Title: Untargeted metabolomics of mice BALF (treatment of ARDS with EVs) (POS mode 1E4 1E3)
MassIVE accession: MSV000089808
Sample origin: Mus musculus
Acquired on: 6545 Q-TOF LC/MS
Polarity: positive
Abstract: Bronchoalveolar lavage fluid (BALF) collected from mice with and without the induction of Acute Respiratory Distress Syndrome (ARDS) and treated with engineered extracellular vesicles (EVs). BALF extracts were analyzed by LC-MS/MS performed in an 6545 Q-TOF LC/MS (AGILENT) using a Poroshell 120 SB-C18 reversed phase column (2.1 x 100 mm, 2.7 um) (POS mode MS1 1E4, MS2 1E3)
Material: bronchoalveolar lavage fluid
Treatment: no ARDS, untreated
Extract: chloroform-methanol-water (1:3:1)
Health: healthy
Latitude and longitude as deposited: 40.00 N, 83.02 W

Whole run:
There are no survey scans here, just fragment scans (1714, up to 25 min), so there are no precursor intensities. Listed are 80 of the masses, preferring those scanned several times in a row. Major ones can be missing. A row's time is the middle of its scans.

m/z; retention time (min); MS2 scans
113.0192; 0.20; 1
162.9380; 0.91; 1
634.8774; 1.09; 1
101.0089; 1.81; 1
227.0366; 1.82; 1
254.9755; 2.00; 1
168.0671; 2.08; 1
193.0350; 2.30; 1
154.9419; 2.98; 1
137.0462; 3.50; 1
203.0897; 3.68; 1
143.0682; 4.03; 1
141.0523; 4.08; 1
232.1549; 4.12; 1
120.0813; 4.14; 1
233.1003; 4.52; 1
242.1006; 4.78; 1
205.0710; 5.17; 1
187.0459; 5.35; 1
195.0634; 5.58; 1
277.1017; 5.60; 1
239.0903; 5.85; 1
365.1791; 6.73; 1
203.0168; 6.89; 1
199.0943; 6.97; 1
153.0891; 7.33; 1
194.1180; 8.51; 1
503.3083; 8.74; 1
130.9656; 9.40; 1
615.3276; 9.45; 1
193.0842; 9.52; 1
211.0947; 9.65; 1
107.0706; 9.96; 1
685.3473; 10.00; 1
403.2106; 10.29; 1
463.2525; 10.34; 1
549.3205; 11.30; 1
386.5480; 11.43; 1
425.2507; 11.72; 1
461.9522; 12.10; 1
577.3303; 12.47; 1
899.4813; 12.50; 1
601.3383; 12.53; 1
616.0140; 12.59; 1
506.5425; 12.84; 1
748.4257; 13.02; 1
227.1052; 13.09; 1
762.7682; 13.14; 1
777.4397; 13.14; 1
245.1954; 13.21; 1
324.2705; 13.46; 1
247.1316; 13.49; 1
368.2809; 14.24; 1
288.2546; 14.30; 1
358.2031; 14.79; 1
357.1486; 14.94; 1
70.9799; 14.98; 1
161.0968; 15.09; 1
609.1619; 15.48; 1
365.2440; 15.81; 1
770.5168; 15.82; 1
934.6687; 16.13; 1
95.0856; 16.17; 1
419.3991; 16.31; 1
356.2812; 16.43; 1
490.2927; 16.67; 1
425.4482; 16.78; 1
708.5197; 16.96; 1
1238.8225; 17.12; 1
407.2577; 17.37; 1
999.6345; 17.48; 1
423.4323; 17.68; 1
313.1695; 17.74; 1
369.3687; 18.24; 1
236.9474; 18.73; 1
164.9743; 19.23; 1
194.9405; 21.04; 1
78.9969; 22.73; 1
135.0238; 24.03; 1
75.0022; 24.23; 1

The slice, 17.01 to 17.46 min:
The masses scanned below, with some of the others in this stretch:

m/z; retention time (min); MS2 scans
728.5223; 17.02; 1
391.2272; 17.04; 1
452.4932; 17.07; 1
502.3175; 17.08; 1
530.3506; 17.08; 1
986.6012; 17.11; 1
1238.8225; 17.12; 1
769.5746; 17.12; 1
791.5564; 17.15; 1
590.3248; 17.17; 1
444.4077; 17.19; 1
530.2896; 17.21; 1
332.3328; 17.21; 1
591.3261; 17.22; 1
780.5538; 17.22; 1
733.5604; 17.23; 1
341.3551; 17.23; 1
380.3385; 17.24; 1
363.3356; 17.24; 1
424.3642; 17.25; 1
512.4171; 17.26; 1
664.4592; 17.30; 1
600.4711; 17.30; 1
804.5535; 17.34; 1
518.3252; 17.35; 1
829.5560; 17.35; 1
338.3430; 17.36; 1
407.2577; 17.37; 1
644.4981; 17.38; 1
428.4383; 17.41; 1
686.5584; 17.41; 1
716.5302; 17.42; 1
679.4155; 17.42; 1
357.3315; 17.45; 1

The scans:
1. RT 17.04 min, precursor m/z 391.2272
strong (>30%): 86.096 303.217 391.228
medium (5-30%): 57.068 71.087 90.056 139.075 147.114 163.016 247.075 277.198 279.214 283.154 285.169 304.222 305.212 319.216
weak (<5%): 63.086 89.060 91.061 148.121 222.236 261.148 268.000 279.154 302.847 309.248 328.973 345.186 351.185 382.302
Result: No formula scored well. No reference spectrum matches.

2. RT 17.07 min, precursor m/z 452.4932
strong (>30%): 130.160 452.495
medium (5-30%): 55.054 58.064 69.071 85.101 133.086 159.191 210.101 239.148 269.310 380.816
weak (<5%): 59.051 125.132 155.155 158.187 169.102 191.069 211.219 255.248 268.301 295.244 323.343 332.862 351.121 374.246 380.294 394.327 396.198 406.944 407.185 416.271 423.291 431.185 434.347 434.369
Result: No formula scored well. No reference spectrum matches.

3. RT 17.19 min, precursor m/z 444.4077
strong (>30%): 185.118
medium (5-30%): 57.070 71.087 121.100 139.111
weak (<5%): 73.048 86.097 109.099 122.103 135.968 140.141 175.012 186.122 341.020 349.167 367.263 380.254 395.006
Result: Likely formula C26H50O4 ([M+NH4]+, ion C26H54NO4+). (p = 0.91). Class: Fatty Acyls.
Peak formulas, by exact mass: 57.070 C4H9+; 71.087 C5H11+; 139.111 C9H15O+; 185.118 C10H17O3+
Structure candidates for C26H50O4 [M+NH4]+, most likely first: 0.10 bis (2ethylhexyl) sebacate, CCCCC(CC)COC(=O)CCCCCCCCC(=O)OCC(CC)CCCC; 0.03 bis(2,2,4-trimethylpentyl) decanedioate, CC(C)CC(C)(C)COC(=O)CCCCCCCCC(=O)OCC(C)(C)CC(C)C; 0.87 none of these

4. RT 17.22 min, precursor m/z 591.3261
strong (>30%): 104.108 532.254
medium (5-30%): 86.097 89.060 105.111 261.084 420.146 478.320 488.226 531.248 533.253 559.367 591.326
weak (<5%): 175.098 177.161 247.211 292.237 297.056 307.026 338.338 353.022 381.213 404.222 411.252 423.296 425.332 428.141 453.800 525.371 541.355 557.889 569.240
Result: No formula scored well. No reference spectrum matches.

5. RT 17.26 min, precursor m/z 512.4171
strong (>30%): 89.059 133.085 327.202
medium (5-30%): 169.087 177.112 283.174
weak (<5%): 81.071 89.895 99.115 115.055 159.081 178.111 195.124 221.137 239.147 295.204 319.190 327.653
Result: Likely formula C26H54O8 ([M+NH4]+, ion C26H58NO8+). (p = 0.94). Class: Organooxygen compounds.
Peak formulas, by exact mass: 89.059 C4H9O2+; 169.087 C9H13O3+; 177.112 C8H17O4+; 283.174 C12H27O7+; 327.202 C14H31O8+ (C12H27N lost)

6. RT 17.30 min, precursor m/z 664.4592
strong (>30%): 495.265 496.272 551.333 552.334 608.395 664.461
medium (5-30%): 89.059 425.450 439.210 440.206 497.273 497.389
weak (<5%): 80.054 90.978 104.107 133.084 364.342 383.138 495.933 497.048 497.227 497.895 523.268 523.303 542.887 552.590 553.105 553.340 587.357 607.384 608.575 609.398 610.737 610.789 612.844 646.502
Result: Neutral losses: C4H8 to 608.395. No formula scored well. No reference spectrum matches.

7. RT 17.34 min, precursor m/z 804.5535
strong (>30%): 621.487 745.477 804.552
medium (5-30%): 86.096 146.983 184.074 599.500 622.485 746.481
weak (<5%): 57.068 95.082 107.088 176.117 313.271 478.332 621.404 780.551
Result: Likely formula C44H80NO8P ([M+Na]+, ion C44H80NNaO8P+). (p = 0.71). Class: Glycerophospholipids.
Peak formulas, by exact mass: 86.096 C5H12N+; 146.983 C2H5NaO4P+; 745.477 C41H71NaO8P+ (C3H9N lost); 804.552 C44H80NNaO8P+ (precursor)

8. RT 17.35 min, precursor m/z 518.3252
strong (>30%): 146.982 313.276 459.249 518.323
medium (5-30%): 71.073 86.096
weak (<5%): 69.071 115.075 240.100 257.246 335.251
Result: A weak lead: LPC 16:0, C24H50NO7P, [M+Na]+. (p = 0.63).
Peak formulas, by exact mass: 86.096 C5H12N+; 146.982 C2H5NaO4P+; 313.276 C19H37O3+; 459.249 C21H41NaO7P+ (C3H9N lost); 518.323 C24H50NNaO7P+ (precursor)

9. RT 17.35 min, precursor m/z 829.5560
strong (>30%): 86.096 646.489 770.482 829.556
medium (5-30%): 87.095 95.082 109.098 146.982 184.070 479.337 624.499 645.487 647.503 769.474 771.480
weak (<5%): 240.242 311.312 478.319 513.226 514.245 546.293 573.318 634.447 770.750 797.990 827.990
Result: A weak lead: PC 38:6, C46H80NO8P, [M+Na]+. The selected precursor is its M+1 isotope peak. (p = 0.55)

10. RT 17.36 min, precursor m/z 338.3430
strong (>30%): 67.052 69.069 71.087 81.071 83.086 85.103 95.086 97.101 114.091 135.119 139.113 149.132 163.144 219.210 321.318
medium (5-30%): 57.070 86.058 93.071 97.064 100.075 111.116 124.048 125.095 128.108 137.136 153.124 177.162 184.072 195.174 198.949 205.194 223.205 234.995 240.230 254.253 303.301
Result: The ion is C22H44NO+. This scan alone may not settle the call.

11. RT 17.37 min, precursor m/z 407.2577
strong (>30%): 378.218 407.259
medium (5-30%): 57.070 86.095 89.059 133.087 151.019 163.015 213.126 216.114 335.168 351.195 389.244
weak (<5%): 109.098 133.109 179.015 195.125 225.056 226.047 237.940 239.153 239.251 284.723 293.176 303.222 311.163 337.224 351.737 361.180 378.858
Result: Neutral losses: C4H8 to 351.195. No formula scored well. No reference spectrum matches.

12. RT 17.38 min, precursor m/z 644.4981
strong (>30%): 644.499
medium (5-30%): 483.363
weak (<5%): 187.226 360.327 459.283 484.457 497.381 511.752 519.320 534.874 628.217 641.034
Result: The ion is C32H70NO11+. This scan alone may not settle the call.

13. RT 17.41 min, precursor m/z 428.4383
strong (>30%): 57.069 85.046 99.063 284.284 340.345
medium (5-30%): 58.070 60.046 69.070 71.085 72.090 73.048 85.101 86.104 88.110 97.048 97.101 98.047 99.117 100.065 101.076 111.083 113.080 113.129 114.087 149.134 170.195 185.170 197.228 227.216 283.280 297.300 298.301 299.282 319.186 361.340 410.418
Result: No formula scored well. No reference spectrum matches.

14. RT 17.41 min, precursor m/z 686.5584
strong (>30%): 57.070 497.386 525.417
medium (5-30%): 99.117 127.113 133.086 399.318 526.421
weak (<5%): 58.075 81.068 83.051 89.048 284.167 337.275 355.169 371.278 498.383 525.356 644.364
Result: Likely formula C39H72O8 ([M+NH4]+, ion C39H76NO8+). (p = 0.97).
Peak formulas, by exact mass: 57.070 C4H9+; 99.117 C7H15+; 127.113 C8H15O+; 497.386 C29H53O6+ (C10H23NO2 lost); 525.417 C31H57O6+ (C8H19NO2 lost)
Structure candidates for C39H72O8 [M+NH4]+, most likely first: 0.13 CCCCCCCCCC(=O)OCC(COC(=O)C(CC)CCCC)(COC(=O)C(CC)CCCC)COC(=O)C(CC)CCCC (in silico); 0.87 none of these

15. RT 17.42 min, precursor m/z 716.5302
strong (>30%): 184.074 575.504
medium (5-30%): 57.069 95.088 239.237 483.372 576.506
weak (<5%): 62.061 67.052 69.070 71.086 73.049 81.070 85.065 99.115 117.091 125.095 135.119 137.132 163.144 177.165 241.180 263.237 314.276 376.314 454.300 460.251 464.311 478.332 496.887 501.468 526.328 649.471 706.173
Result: Tentative composition C39H75NO8P+. (p = 0.79). Class: Glycerophospholipids.
Peak formulas, by exact mass: 62.061 C2H8NO+; 184.074 C5H15NO4P+; 239.237 C16H31O+; 575.504 C37H67O4+ (C2H8NO4P lost)

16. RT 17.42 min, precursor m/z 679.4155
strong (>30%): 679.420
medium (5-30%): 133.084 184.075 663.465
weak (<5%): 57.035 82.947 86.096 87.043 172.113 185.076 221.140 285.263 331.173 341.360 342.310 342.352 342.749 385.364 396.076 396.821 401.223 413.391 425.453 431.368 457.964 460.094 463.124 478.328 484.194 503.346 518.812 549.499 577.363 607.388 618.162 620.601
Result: No formula scored well. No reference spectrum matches.

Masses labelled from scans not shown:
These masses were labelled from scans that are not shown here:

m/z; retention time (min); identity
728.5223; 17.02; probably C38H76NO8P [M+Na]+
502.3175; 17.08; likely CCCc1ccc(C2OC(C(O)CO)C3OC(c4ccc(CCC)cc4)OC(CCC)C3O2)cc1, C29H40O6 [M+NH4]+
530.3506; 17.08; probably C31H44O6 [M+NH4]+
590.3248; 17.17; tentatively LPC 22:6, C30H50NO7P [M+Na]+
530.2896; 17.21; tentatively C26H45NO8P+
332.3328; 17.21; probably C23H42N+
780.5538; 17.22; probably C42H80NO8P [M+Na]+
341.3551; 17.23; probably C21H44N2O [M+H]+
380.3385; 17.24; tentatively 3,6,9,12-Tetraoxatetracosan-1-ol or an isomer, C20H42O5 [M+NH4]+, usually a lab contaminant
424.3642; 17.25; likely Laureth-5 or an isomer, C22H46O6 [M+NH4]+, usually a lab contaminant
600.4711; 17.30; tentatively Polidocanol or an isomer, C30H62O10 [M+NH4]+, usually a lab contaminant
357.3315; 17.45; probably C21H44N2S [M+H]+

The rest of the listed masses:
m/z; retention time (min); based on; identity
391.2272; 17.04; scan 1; no label
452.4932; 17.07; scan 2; no label
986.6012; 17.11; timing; probably [2M+NH4]+ of the molecule that gives 502.3175 (C29H40O6)
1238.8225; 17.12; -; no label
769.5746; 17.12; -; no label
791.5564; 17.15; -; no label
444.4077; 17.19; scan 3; probably C26H50O4 [M+NH4]+
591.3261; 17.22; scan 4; no label
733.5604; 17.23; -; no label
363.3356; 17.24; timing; probably [M+Na]+ of the molecule that gives 341.3551 (C21H44N2O)
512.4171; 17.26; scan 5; probably C26H54O8 [M+NH4]+
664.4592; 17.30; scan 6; no label
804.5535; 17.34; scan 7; probably C44H80NO8P [M+Na]+
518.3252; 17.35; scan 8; tentatively LPC 16:0, C24H50NO7P [M+Na]+
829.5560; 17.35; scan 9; perhaps an isotope peak of C46H80NNaO8P+
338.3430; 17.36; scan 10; probably C22H44NO+
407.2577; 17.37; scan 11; no label
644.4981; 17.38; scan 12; probably C32H70NO11+
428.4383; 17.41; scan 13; no label
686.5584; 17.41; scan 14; probably C39H72O8 [M+NH4]+
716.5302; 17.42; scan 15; tentatively C39H75NO8P+
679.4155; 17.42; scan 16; no label

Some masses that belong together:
- At 17.08 min, 2 masses probably come from one molecule, likely CCCc1ccc(C2OC(C(O)CO)C3OC(c4ccc(CCC)cc4)OC(CCC)C3O2)cc1 (C29H40O6): 502.3175 [M+NH4]+ and 986.6012 [2M+NH4]+.
- At 17.23 min, 2 masses probably come from one molecule, C21H44N2O: 341.3551 [M+H]+ and 363.3356 [M+Na]+.